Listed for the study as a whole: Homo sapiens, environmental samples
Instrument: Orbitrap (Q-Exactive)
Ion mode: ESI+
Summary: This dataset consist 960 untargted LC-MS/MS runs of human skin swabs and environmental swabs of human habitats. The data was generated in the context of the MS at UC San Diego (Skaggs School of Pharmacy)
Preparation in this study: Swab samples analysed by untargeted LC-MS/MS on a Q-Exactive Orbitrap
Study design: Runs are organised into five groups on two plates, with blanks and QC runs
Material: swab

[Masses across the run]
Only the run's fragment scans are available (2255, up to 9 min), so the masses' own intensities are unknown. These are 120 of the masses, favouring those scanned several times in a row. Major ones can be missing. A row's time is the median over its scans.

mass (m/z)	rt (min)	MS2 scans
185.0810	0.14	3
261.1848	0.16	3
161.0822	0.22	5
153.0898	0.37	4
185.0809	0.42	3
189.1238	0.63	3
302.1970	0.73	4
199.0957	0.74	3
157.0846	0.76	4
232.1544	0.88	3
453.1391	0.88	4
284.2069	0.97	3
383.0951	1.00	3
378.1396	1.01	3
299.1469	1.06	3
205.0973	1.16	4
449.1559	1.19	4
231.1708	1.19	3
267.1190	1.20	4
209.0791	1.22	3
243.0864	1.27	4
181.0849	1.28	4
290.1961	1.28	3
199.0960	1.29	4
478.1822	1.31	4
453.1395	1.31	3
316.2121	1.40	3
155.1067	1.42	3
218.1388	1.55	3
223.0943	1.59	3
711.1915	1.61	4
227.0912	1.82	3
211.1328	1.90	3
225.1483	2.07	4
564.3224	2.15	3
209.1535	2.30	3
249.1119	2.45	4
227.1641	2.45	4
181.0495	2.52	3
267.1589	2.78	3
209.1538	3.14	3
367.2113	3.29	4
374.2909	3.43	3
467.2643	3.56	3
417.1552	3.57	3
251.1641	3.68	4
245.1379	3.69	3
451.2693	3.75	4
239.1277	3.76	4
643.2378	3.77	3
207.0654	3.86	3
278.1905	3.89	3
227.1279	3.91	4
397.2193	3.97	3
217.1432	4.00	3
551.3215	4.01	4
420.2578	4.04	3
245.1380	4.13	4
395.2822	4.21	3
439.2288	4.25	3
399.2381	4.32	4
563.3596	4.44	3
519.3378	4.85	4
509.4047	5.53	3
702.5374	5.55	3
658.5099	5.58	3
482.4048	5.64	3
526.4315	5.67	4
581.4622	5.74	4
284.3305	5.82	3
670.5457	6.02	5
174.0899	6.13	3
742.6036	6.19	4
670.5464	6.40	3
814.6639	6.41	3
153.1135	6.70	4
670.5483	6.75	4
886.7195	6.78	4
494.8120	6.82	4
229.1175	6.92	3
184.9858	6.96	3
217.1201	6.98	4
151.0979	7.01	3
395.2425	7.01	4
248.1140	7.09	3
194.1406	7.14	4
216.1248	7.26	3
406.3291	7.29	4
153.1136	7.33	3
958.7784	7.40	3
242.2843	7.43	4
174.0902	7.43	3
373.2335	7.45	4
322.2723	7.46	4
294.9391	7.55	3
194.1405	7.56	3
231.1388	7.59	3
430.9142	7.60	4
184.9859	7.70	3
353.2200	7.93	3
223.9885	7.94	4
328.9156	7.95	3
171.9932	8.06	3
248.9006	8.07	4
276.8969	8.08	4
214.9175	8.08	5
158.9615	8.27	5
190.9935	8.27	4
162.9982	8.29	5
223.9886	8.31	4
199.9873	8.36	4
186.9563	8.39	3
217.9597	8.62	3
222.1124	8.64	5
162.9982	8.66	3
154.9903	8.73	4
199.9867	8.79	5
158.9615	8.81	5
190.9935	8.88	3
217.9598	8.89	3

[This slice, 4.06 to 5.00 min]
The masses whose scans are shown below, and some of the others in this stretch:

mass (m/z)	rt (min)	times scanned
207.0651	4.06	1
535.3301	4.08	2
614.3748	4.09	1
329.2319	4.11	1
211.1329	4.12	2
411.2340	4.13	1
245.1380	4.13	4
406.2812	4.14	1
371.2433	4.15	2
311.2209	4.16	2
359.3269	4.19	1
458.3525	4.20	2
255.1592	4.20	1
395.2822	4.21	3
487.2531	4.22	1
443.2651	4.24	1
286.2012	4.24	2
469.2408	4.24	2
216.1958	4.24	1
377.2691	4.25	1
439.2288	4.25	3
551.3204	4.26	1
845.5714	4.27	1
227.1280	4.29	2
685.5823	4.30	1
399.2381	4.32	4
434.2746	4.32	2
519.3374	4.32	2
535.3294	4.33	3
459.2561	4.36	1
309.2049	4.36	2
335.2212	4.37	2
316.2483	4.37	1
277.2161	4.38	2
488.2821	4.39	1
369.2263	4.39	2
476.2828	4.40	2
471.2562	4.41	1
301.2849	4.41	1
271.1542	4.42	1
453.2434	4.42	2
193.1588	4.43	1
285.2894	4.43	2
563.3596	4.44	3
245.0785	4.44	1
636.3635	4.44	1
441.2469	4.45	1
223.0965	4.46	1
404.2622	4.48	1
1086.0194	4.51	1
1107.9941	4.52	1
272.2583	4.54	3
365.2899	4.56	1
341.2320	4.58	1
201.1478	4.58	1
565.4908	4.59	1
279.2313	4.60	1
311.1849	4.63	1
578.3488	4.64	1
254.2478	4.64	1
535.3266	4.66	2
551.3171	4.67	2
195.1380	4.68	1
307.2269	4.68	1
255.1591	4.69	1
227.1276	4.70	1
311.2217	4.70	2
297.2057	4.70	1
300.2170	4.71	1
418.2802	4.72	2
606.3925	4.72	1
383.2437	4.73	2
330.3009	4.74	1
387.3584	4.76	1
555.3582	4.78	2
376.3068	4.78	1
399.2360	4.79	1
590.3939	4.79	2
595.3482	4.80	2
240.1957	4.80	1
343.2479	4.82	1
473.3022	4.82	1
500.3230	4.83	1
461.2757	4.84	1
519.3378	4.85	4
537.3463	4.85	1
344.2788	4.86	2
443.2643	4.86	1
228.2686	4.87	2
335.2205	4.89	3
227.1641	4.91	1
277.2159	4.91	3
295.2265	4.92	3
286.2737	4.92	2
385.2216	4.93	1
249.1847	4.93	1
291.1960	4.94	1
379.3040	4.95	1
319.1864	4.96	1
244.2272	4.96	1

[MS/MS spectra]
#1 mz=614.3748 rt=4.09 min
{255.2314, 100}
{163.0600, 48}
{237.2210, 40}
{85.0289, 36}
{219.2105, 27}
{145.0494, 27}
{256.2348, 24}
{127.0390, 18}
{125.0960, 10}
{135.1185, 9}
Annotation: Ion C28H56NO13+, likely [M+NH4]+ of C28H52O13; structure open. (p = 0.96).
Peak formulas, by exact mass:
85.0289 C4H5O2+
125.0960 C8H13O+
127.0390 C6H7O3+
145.0494 C6H9O4+
163.0600 C6H11O5+
219.2105 C16H27+
237.2210 C16H29O+
255.2314 C16H31O2+

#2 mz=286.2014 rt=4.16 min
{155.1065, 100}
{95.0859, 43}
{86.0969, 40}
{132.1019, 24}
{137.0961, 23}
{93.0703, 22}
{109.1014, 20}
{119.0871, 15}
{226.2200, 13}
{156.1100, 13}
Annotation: Composition C15H28NO4+; not identified further. (p = 1.00). Class: Carboxylic acids and derivatives.
Peak formulas, by exact mass:
86.0969 C5H12N+
93.0703 C7H9+ (loss of C8H19NO4)
95.0859 C7H11+ (loss of C8H17NO4)
109.1014 C8H13+ (loss of C7H15NO4)
132.1019 C6H14NO2+ (loss of C9H14O2)
137.0961 C9H13O+ (loss of C6H15NO3)
155.1065 C9H15O2+ (loss of C6H13NO2)

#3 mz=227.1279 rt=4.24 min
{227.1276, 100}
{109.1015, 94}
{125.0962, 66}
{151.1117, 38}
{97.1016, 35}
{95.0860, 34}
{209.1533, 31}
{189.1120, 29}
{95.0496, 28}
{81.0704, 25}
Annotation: Composition C12H19O4+; not identified further. (p = 0.99).
Peak formulas, by exact mass:
81.0704 C6H9+ (loss of C6H10O4)
95.0496 C6H7O+ (loss of C6H12O3)
95.0860 C7H11+ (loss of C5H8O4)
97.1016 C7H13+ (loss of C5H6O4)
109.1015 C8H13+ (loss of C4H6O4)
125.0962 C8H13O+ (loss of C4H6O3)
151.1117 C10H15O+ (loss of C2H4O3)
189.1120 C9H17O4+ (loss of C3H2)
227.1276 C12H19O4+ precursor

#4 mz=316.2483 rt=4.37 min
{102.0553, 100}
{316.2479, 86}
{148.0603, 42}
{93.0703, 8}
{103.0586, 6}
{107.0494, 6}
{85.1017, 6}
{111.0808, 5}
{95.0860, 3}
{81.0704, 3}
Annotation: Composition C17H34NO4+; not identified further. (p = 1.00). Class: Carboxylic acids and derivatives.
Peak formulas, by exact mass:
85.1017 C6H13+
93.0703 C7H9+
102.0553 C4H8NO2+
107.0494 C7H7O+
111.0808 C7H11O+
148.0603 C5H10NO4+ (loss of C12H24)
316.2479 C17H34NO4+ precursor

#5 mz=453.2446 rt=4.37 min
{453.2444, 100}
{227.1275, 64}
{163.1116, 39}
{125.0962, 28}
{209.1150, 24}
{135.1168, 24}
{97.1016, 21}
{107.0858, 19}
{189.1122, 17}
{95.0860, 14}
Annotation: Composition C22H38NaO8+; not identified further. This ion alone may not settle the call. (p = 0.90).
Peak formulas, by exact mass:
95.0860 C7H11+
97.1016 C7H13+
107.0858 C8H11+
125.0962 C8H13O+
135.1168 C10H15+
163.1116 C11H15O+
189.1122 C9H17O4+
209.1150 C10H18NaO3+
227.1275 C12H19O4+
453.2444 C22H38NaO8+ precursor

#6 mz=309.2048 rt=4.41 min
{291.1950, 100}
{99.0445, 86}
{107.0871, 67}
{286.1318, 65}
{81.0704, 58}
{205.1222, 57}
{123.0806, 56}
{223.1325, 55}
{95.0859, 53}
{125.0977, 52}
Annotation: Mass differences fit H2O to 291.1950. Small ions: 123.0806 C8H11O+, 99.0445 C5H7O2+, 95.0859 C7H11+, 81.0704 C6H9+.

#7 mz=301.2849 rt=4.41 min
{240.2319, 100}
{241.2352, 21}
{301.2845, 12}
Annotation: Likely lauramidopropyl dimethylamine oxide, CCCCCCCCCCCC(=O)NCCC[N+](C)(C)[O-] or a close isomer (C17H36N2O2, [M+H]+). (p = 0.76). Class: Fatty Acyls.
Peak formulas, by exact mass:
240.2319 C15H30NO+ (loss of C2H7NO)
301.2845 C17H37N2O2+ precursor

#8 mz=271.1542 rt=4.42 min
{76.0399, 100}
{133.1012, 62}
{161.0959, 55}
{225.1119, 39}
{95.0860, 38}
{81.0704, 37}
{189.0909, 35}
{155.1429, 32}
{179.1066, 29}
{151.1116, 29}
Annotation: Ion C14H23O5+, likely [M+H]+ of C14H22O5; structure open. (p = 0.92).
Peak formulas, by exact mass:
81.0704 C6H9+ (loss of C8H14O5)
95.0860 C7H11+ (loss of C7H12O5)
133.1012 C10H13+ (loss of C4H10O5)
151.1116 C10H15O+ (loss of C4H8O4)
155.1429 C10H19O+ (loss of C4H4O4)
161.0959 C11H13O+
179.1066 C11H15O2+ (loss of C3H8O3)
189.0909 C12H13O2+
225.1119 C12H17O4+ (loss of C2H6O)

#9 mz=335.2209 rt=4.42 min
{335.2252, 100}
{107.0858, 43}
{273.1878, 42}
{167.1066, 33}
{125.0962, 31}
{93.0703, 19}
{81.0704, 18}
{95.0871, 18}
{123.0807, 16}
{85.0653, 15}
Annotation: Small ions: 125.0962 C8H13O+, 123.0807 C8H11O+, 107.0858 C8H11+, 93.0703 C7H9+, 85.0653 C5H9O+, 81.0704 C6H9+.

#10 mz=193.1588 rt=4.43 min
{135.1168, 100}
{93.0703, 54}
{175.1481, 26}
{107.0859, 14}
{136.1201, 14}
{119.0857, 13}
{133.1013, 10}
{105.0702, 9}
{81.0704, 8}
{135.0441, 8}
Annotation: Ion C13H21O+, likely [M+H]+ of C13H20O; structure open. (p = 0.79).
Chance of each structure for C13H20O [M+H]+:
Ionone, CC(=O)C=CC1C(C)=CCCC1(C)C 10%
1-(3-methyl-6-prop-1-en-2-ylcyclohex-2-en-1-yl)propan-2-one, C=C(C)C1CCC(C)=CC1CC(C)=O 5%
pseudoionone, CC(=O)C=CC=C(C)CCC=C(C)C 4%
other 81%
Peak formulas, by exact mass:
81.0704 C6H9+ (loss of C7H12O)
93.0703 C7H9+ (loss of C6H12O)
105.0702 C8H9+ (loss of C5H12O)
107.0859 C8H11+ (loss of C5H10O)
119.0857 C9H11+ (loss of C4H10O)
133.1013 C10H13+ (loss of C3H8O)
135.1168 C10H15+ (loss of C3H6O)
175.1481 C13H19+ (loss of H2O)

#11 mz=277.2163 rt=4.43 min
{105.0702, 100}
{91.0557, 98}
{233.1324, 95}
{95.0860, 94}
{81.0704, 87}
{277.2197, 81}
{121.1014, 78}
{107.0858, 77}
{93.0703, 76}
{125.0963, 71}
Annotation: Composition C18H29O2+; not identified further. (p = 1.00).
Peak formulas, by exact mass:
81.0704 C6H9+ (loss of C12H20O2)
93.0703 C7H9+ (loss of C11H20O2)
95.0860 C7H11+ (loss of C11H18O2)
105.0702 C8H9+ (loss of C10H20O2)
107.0858 C8H11+ (loss of C10H18O2)
121.1014 C9H13+ (loss of C9H16O2)
125.0963 C8H13O+ (loss of C10H16O)
277.2197 C18H29O2+ precursor

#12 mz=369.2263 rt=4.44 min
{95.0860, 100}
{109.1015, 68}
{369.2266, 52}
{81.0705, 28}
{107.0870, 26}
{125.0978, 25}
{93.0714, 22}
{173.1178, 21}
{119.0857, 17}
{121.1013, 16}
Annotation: Ion formula probably C20H33O6+. This ion alone may not settle the call. (p = 0.75).
Peak formulas, by exact mass:
81.0705 C6H9+
95.0860 C7H11+
109.1015 C8H13+
119.0857 C9H11+
121.1013 C9H13+
173.1178 C9H17O3+ (loss of C11H16O3)
369.2266 C20H33O6+ precursor

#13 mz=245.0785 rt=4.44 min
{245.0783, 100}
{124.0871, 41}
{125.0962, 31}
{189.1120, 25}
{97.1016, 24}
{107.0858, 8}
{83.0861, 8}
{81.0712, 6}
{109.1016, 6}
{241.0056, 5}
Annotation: Composition C12H14NaO4+; not identified further. This ion alone may not settle the call.

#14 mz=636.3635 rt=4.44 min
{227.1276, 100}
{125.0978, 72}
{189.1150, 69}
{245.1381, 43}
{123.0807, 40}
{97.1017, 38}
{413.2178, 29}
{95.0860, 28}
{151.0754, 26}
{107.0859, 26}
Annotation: Small ions: 123.0807 C8H11O+, 107.0859 C8H11+, 97.1017 C7H13+, 95.0860 C7H11+.

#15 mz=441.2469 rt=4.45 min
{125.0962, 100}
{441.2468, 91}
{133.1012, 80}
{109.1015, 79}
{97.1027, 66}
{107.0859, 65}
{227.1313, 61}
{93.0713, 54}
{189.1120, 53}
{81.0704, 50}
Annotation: Ion formula probably C23H37O8+. Possibly formed in the source. (p = 0.68).
Peak formulas, by exact mass:
81.0704 C6H9+
107.0859 C8H11+
109.1015 C8H13+
125.0962 C8H13O+
133.1012 C10H13+
189.1120 C9H17O4+
441.2468 C23H37O8+ precursor

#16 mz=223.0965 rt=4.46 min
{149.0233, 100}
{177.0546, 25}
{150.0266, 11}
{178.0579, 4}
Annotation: [M+H]+ of C12H14O4, probably Diethyl phthalate, CCOC(=O)c1ccccc1C(=O)OCC. This scan alone may not settle the call. (p = 0.80).
Chance of each structure for C12H14O4 [M+H]+:
Diethyl phthalate, CCOC(=O)c1ccccc1C(=O)OCC 80%
other 20%
Peak formulas, by exact mass:
149.0233 C8H5O3+ (loss of C4H10O)
177.0546 C10H9O3+ (loss of C2H6O)

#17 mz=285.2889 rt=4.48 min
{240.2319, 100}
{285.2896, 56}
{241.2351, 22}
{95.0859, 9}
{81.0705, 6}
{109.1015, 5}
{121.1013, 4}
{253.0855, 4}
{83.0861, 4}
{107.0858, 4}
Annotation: Likely N-[3-(Dimethylamino)propyl]dodecanamide, CCCCCCCCCCCC(=O)NCCCN(C)C or a close isomer (C17H36N2O, [M+H]+). (p = 0.86). Class: Fatty Acyls.
Peak formulas, by exact mass:
81.0705 C6H9+
83.0861 C6H11+
95.0859 C7H11+
109.1015 C8H13+
121.1013 C9H13+
240.2319 C15H30NO+ (loss of C2H7N)
285.2896 C17H37N2O+ precursor

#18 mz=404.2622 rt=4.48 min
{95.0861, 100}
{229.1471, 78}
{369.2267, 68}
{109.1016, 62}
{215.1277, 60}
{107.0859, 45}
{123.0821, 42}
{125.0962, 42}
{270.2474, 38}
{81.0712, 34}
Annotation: Ion formula probably C20H38NO7+. (p = 0.81).
Peak formulas, by exact mass:
95.0861 C7H11+
107.0859 C8H11+
109.1016 C8H13+
125.0962 C8H13O+
215.1277 C11H19O4+ (loss of C9H19NO3)
369.2267 C20H33O6+ (loss of H2O + NH3)

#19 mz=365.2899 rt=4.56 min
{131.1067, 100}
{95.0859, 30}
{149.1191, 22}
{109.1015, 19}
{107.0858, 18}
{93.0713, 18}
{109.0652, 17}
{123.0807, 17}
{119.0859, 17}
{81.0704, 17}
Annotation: Formula candidates: C19H41O6+ 0.74. If right, neutral C19H40O6, [M+H]+. If C19H41O6+: fragment formulas: 131.1067 C7H15O2+, 123.0807 C8H11O+, 119.0859 C9H11+, 109.1015 C8H13+, 109.0652 C7H9O+, 107.0858 C8H11+, 95.0859 C7H11+, 81.0704 C6H9+.

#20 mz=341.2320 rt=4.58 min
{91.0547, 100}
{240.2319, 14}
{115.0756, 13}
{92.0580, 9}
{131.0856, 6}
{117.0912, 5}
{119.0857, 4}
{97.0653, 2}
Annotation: Ion C19H33O5+, likely [M+H]+ of C19H32O5; structure open. (p = 0.91). Class: Benzene and substituted derivatives.
Peak formulas, by exact mass:
91.0547 C7H7+
115.0756 C6H11O2+
117.0912 C6H13O2+
131.0856 C10H11+

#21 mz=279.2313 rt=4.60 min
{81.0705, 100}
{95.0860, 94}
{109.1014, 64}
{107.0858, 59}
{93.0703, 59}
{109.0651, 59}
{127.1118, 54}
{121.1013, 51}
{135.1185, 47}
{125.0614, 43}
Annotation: Composition C18H31O2+; not identified further. (p = 1.00).
Peak formulas, by exact mass:
81.0705 C6H9+ (loss of C12H22O2)
93.0703 C7H9+ (loss of C11H22O2)
95.0860 C7H11+ (loss of C11H20O2)
107.0858 C8H11+ (loss of C10H20O2)
109.0651 C7H9O+ (loss of C11H22O)
109.1014 C8H13+ (loss of C10H18O2)
121.1013 C9H13+ (loss of C9H18O2)
127.1118 C8H15O+ (loss of C10H16O)

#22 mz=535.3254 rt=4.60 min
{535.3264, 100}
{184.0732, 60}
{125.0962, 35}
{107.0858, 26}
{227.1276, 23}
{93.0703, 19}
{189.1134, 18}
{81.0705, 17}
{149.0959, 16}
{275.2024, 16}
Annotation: Small ions: 149.0959 C10H13O+, 125.0962 C8H13O+, 107.0858 C8H11+, 93.0703 C7H9+, 81.0705 C6H9+.

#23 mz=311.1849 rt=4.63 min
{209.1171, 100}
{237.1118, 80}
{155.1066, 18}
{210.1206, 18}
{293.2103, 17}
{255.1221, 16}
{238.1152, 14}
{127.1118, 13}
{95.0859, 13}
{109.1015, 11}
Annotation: Ion C17H27O5+, likely [M+H]+ of C17H26O5; structure open. (p = 0.89).
Peak formulas, by exact mass:
95.0859 C7H11+
109.1015 C8H13+
127.1118 C8H15O+ (loss of C9H12O4)
155.1066 C9H15O2+ (loss of C8H12O3)
209.1171 C12H17O3+ (loss of C5H10O2)
237.1118 C13H17O4+ (loss of C4H10O)
255.1221 C13H19O5+ (loss of C4H8)

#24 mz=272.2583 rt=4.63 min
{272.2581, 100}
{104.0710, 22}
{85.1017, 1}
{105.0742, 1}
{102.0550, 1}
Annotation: Composition C16H34NO2+; not identified further. (p = 1.00).
Peak formulas, by exact mass:
85.1017 C6H13+ (loss of C10H21NO2)
104.0710 C4H10NO2+ (loss of C12H24)
272.2581 C16H34NO2+ precursor

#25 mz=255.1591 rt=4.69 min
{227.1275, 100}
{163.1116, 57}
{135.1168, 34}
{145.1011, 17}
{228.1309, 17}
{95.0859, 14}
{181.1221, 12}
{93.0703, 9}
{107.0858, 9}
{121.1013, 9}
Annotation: Ion C14H23O4+, likely [M+H]+ of C14H22O4; structure open. (p = 1.00).
Peak formulas, by exact mass:
93.0703 C7H9+ (loss of C7H14O4)
95.0859 C7H11+ (loss of C7H12O4)
107.0858 C8H11+ (loss of C6H12O4)
121.1013 C9H13+ (loss of C5H10O4)
135.1168 C10H15+ (loss of C4H8O4)
145.1011 C11H13+
163.1116 C11H15O+ (loss of C3H8O3)
181.1221 C11H17O2+ (loss of C3H6O2)
227.1275 C12H19O4+ (loss of C2H4)

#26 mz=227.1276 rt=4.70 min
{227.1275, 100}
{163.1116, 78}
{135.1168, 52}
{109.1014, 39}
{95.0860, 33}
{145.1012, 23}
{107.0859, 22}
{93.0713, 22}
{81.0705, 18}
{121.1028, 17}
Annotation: Composition C12H19O4+; not identified further. (p = 1.00).
Peak formulas, by exact mass:
81.0705 C6H9+ (loss of C6H10O4)
95.0860 C7H11+ (loss of C5H8O4)
107.0859 C8H11+ (loss of C4H8O4)
109.1014 C8H13+ (loss of C4H6O4)
135.1168 C10H15+ (loss of C2H4O4)
145.1012 C11H13+
163.1116 C11H15O+ (loss of CH2O2 + H2O)
227.1275 C12H19O4+ precursor

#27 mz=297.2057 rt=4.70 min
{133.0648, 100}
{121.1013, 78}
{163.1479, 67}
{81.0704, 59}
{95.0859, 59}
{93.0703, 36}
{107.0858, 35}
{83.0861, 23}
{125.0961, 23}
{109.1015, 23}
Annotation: Composition C17H29O4+; not identified further. (p = 0.97).
Peak formulas, by exact mass:
81.0704 C6H9+
83.0861 C6H11+
93.0703 C7H9+
95.0859 C7H11+
107.0858 C8H11+ (loss of C9H18O4)
109.1015 C8H13+ (loss of C9H16O4)
121.1013 C9H13+ (loss of C8H16O4)
125.0961 C8H13O+ (loss of C9H16O3)
133.0648 C9H9O+
163.1479 C12H19+ (loss of C5H10O4)

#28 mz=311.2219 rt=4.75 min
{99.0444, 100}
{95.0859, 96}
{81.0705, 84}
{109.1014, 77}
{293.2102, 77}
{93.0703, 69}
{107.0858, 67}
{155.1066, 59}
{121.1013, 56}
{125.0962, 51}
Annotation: Composition C18H31O4+; not identified further. (p = 1.00).
Chance of each structure for C18H30O4 [M+H]+:
Sterebin A, CC(=O)C=CC1C(C)(O)C(O)C(O)C2C(C)(C)CCCC21C 10%
other 90%
Peak formulas, by exact mass:
81.0705 C6H9+
93.0703 C7H9+
95.0859 C7H11+
99.0444 C5H7O2+
107.0858 C8H11+
109.1014 C8H13+
121.1013 C9H13+ (loss of C9H18O4)
125.0962 C8H13O+ (loss of C10H18O3)
155.1066 C9H15O2+ (loss of C9H16O2)

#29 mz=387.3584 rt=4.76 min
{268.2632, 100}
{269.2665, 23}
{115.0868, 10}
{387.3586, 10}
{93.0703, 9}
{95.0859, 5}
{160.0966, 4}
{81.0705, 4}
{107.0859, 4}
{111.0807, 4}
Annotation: Ion C22H47N2O3+, likely [M]+ of C22H47N2O3; structure open. (p = 0.74).
Chance of each structure for C22H47N2O3 [M]+:
CCCCCCCCCCCCCC(=O)NCCC[N+](C)(C)CC(O)CO 40%
other 60%
Peak formulas, by exact mass:
81.0705 C6H9+
93.0703 C7H9+
95.0859 C7H11+
115.0868 C5H11N2O+
160.0966 C7H14NO3+
268.2632 C17H34NO+ (loss of C5H13NO2)
387.3586 C22H47N2O3+ precursor

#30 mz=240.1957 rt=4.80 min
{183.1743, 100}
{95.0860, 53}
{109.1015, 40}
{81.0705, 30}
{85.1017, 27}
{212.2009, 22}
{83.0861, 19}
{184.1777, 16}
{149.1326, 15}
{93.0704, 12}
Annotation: Composition C14H26NO2+; not identified further. (p = 0.96).
Peak formulas, by exact mass:
81.0705 C6H9+ (loss of C8H17NO2)
83.0861 C6H11+ (loss of C8H15NO2)
85.1017 C6H13+ (loss of C8H13NO2)
93.0704 C7H9+ (loss of C7H17NO2)
95.0860 C7H11+ (loss of C7H15NO2)
109.1015 C8H13+ (loss of C6H13NO2)
149.1326 C11H17+ (loss of C3H9NO2)
183.1743 C12H23O+ (loss of C2H3NO)
212.2009 C13H26NO+ (loss of CO)

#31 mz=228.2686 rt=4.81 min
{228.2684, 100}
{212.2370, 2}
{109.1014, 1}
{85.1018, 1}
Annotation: Composition C15H34N+; not identified further. (p = 0.99). Class: Organonitrogen compounds.
Peak formulas, by exact mass:
85.1018 C6H13+ (loss of C9H21N)
212.2370 C14H30N+ (loss of CH4)
228.2684 C15H34N+ precursor

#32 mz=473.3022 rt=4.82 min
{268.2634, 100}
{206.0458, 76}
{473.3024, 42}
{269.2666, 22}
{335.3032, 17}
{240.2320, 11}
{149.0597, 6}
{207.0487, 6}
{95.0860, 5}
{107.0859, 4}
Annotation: Ion C22H46N2NaO5S+, likely [M+Na]+ of C22H46N2O5S; structure open. (p = 0.74).
Chance of each structure for C22H46N2O5S [M+Na]+:
CCCCCCCCCCCCCC(=O)NCCC[N+](C)(C)CC(O)CS(=O)(=O)[O-] 38%
other 62%
Peak formulas, by exact mass:
95.0860 C7H11+
107.0859 C8H11+
149.0597 C9H9O2+
240.2320 C15H30NO+
268.2634 C17H34NO+
335.3032 C19H40N2NaO+ (loss of C3H6O4S)
473.3024 C22H46N2NaO5S+ precursor

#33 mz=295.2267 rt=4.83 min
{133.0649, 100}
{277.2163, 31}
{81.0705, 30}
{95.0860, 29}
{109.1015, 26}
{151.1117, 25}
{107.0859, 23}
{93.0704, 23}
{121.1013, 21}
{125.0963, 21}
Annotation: Ion C18H31O3+, likely [M+H]+ of C18H30O3; structure open. (p = 0.92).
Peak formulas, by exact mass:
81.0705 C6H9+
93.0704 C7H9+
95.0860 C7H11+
107.0859 C8H11+ (loss of C10H20O3)
109.1015 C8H13+ (loss of C10H18O3)
121.1013 C9H13+ (loss of C9H18O3)
125.0963 C8H13O+ (loss of C10H18O2)
133.0649 C9H9O+
151.1117 C10H15O+ (loss of C8H16O2)
277.2163 C18H29O2+ (loss of H2O)

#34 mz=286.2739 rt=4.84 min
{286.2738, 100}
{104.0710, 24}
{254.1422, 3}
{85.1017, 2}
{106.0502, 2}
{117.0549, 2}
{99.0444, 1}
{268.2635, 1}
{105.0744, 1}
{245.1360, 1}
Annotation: Composition C17H36NO2+; not identified further. (p = 0.98).
Peak formulas, by exact mass:
85.1017 C6H13+
99.0444 C5H7O2+
104.0710 C4H10NO2+ (loss of C13H26)
268.2635 C17H34NO+ (loss of H2O)
286.2738 C17H36NO2+ precursor

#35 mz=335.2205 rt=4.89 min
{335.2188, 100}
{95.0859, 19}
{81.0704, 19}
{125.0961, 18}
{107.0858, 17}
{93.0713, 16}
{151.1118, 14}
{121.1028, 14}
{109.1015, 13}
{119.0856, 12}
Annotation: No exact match. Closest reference: FA 18:3;O2 ([M+H-H2O]+ 293.2111), shifted by +42.0106 (+C2H2O). Ion formula C20H31O4+. The formula is firmer than the structure.
Peak formulas, by exact mass:
81.0704 C6H9+
95.0859 C7H11+
107.0858 C8H11+
109.1015 C8H13+
119.0856 C9H11+
125.0961 C8H13O+
151.1118 C10H15O+ (loss of C10H16O3)
335.2188 C20H31O4+ precursor

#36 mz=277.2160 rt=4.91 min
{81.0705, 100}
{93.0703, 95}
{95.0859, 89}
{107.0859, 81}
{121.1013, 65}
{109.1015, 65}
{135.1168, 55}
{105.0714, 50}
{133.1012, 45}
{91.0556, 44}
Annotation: Comes out with scan 33, and the two masses fit one molecule, C18H30O3, as [M+H]+ there and [M+H-H2O]+ here. From this scan alone: Level 3: C18H28O2 | [M+H]+ | FA 18:4 or isomer. Compound class: fatty acid.
Peak formulas, by exact mass:
81.0705 C6H9+ (loss of C12H20O2)
93.0703 C7H9+ (loss of C11H20O2)
95.0859 C7H11+ (loss of C11H18O2)
107.0859 C8H11+ (loss of C10H18O2)
109.1015 C8H13+ (loss of C10H16O2)
121.1013 C9H13+ (loss of C9H16O2)
133.1012 C10H13+ (loss of C8H16O2)
135.1168 C10H15+ (loss of C8H14O2)

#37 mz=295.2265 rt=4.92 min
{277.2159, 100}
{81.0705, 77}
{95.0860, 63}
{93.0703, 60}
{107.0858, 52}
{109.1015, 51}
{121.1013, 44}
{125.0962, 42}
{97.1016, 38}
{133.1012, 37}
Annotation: Tentative: FA 18:3;O (C18H30O3, [M+H]+). Only the carbons, unsaturation and extra oxygens of the chain are known. Compound class: fatty acid.
Peak formulas, by exact mass:
81.0705 C6H9+
93.0703 C7H9+
95.0860 C7H11+
97.1016 C7H13+ (loss of C11H18O3)
107.0858 C8H11+ (loss of C10H20O3)
109.1015 C8H13+ (loss of C10H18O3)
121.1013 C9H13+ (loss of C9H18O3)
125.0962 C8H13O+ (loss of C10H18O2)
133.1012 C10H13+ (loss of C8H18O3)
277.2159 C18H29O2+ (loss of H2O)

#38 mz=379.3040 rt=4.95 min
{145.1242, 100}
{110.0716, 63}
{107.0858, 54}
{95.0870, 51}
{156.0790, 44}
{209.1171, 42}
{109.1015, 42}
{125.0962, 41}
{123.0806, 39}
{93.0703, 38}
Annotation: Small ions: 125.0962 C8H13O+, 123.0806 C8H11O+, 110.0716 C5H8N3+, 109.1015 C8H13+, 107.0858 C8H11+, 93.0703 C7H9+.

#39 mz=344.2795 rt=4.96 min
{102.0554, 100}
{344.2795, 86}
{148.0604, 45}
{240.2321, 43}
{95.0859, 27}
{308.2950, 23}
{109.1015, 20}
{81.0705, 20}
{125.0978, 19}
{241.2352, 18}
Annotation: Composition C19H38NO4+; not identified further. (p = 0.94). Class: Carboxylic acids and derivatives.
Peak formulas, by exact mass:
81.0705 C6H9+
95.0859 C7H11+
102.0554 C4H8NO2+
109.1015 C8H13+
148.0604 C5H10NO4+ (loss of C14H28)
240.2321 C15H30NO+ (loss of C4H8O3)
344.2795 C19H38NO4+ precursor

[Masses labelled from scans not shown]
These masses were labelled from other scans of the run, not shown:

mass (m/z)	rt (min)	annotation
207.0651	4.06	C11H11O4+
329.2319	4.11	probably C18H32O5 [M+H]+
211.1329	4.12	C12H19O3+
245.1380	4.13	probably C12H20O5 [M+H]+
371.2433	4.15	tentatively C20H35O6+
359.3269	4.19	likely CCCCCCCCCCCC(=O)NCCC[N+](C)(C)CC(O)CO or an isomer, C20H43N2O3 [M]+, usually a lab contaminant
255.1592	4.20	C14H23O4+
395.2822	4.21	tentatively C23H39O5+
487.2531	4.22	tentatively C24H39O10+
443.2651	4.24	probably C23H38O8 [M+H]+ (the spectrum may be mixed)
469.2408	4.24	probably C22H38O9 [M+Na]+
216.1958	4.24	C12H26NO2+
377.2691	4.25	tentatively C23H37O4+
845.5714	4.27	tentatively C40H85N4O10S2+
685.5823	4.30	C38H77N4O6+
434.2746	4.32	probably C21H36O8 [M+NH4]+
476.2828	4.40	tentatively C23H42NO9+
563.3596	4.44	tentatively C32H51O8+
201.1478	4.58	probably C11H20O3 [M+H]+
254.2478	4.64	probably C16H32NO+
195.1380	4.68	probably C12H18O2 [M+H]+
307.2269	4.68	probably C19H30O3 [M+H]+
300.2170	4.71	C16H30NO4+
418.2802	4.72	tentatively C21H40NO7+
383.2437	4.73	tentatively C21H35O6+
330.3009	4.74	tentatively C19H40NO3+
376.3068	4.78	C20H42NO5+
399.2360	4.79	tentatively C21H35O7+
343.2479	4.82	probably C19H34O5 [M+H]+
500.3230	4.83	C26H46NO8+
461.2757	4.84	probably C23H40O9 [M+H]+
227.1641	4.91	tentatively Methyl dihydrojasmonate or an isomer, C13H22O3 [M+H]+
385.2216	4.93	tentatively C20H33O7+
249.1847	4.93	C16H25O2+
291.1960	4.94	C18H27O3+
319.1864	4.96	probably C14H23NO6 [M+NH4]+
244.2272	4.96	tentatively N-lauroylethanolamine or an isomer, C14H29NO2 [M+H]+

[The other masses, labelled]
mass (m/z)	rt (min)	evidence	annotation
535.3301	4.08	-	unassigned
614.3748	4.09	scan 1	probably C28H52O13 [M+NH4]+
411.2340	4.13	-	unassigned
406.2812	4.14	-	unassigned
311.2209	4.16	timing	probably [M+H-H2O]+ of the molecule that gives 329.2319 (C18H32O5)
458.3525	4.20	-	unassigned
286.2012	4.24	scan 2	C15H28NO4+
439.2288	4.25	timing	probably [M+Na]+ of the molecule that gives 434.2746 (C21H36O8)
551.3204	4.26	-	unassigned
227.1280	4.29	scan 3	C12H19O4+
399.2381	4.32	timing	probably [M+H-H2O]+ of the molecule that gives 434.2746 (C21H36O8)
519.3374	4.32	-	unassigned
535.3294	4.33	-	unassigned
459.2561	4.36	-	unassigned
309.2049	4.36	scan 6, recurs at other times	unassigned (perhaps background, or a peak's tail)
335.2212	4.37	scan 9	unassigned
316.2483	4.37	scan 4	C17H34NO4+
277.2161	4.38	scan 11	C18H29O2+
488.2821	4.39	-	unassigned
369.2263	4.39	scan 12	tentatively C20H33O6+
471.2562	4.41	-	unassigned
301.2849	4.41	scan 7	likely lauramidopropyl dimethylamine oxide or an isomer, C17H36N2O2 [M+H]+, usually a lab contaminant
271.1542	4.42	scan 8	probably C14H22O5 [M+H]+
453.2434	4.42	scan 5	probably C22H38NaO8+
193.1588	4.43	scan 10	probably C13H20O [M+H]+
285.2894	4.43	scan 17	likely N-[3-(Dimethylamino)propyl]dodecanamide or an isomer, C17H36N2O [M+H]+, usually a lab contaminant
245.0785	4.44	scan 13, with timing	probably [M+Na]+ of the molecule that gives 223.0965 (likely Diethyl phthalate), usually a lab contaminant
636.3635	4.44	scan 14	unassigned
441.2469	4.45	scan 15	tentatively C23H37O8+
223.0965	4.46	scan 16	likely Diethyl phthalate, C12H14O4 [M+H]+, usually a lab contaminant
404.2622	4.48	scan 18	tentatively C20H38NO7+
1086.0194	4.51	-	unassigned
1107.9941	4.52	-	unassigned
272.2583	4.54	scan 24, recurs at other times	C16H34NO2+ (perhaps background, or a peak's tail)
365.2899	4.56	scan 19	unassigned
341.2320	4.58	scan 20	probably C19H32O5 [M+H]+
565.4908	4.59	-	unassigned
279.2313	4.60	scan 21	C18H31O2+
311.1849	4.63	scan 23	probably C17H26O5 [M+H]+
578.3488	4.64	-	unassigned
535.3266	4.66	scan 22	unassigned
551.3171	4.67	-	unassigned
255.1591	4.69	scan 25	probably C14H22O4 [M+H]+
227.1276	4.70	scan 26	C12H19O4+
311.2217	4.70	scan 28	C18H31O4+
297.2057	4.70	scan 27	C17H29O4+
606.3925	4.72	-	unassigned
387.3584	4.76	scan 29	probably C22H47N2O3 [M]+
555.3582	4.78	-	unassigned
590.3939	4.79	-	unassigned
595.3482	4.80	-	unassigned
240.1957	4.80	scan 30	C14H26NO2+
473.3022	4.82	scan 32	probably C22H46N2O5S [M+Na]+
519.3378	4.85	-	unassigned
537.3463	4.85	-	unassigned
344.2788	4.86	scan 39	C19H38NO4+
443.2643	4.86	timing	probably [M+H-H2O]+ of the molecule that gives 461.2757 (C23H40O9)
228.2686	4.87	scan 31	C15H34N+
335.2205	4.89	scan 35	C20H31O4+
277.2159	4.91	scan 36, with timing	tentatively FA 18:4 or an isomer, C18H28O2 [M+H]+, though it may just be [M+H-H2O]+ of the molecule that gives 295.2265 (tentatively FA 18:3;O or an isomer)
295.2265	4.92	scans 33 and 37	tentatively FA 18:3;O or an isomer, C18H30O3 [M+H]+
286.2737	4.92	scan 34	C17H36NO2+
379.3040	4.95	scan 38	unassigned

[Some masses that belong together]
- At 4.11 min, 2 masses probably come from one molecule, C18H32O5: 329.2319 [M+H]+ and 311.2209 [M+H-H2O]+.
- At 4.32 min, 3 masses probably come from one molecule, C21H36O8: 434.2746 [M+NH4]+, 439.2288 [M+Na]+ and 399.2381 [M+H-H2O]+.
- At 4.46 min, 2 masses probably come from one molecule, likely Diethyl phthalate (C12H14O4), usually a lab contaminant: 223.0965 [M+H]+ and 245.0785 [M+Na]+.
- At 4.84 min, 2 masses probably come from one molecule, C23H40O9: 461.2757 [M+H]+ and 443.2643 [M+H-H2O]+.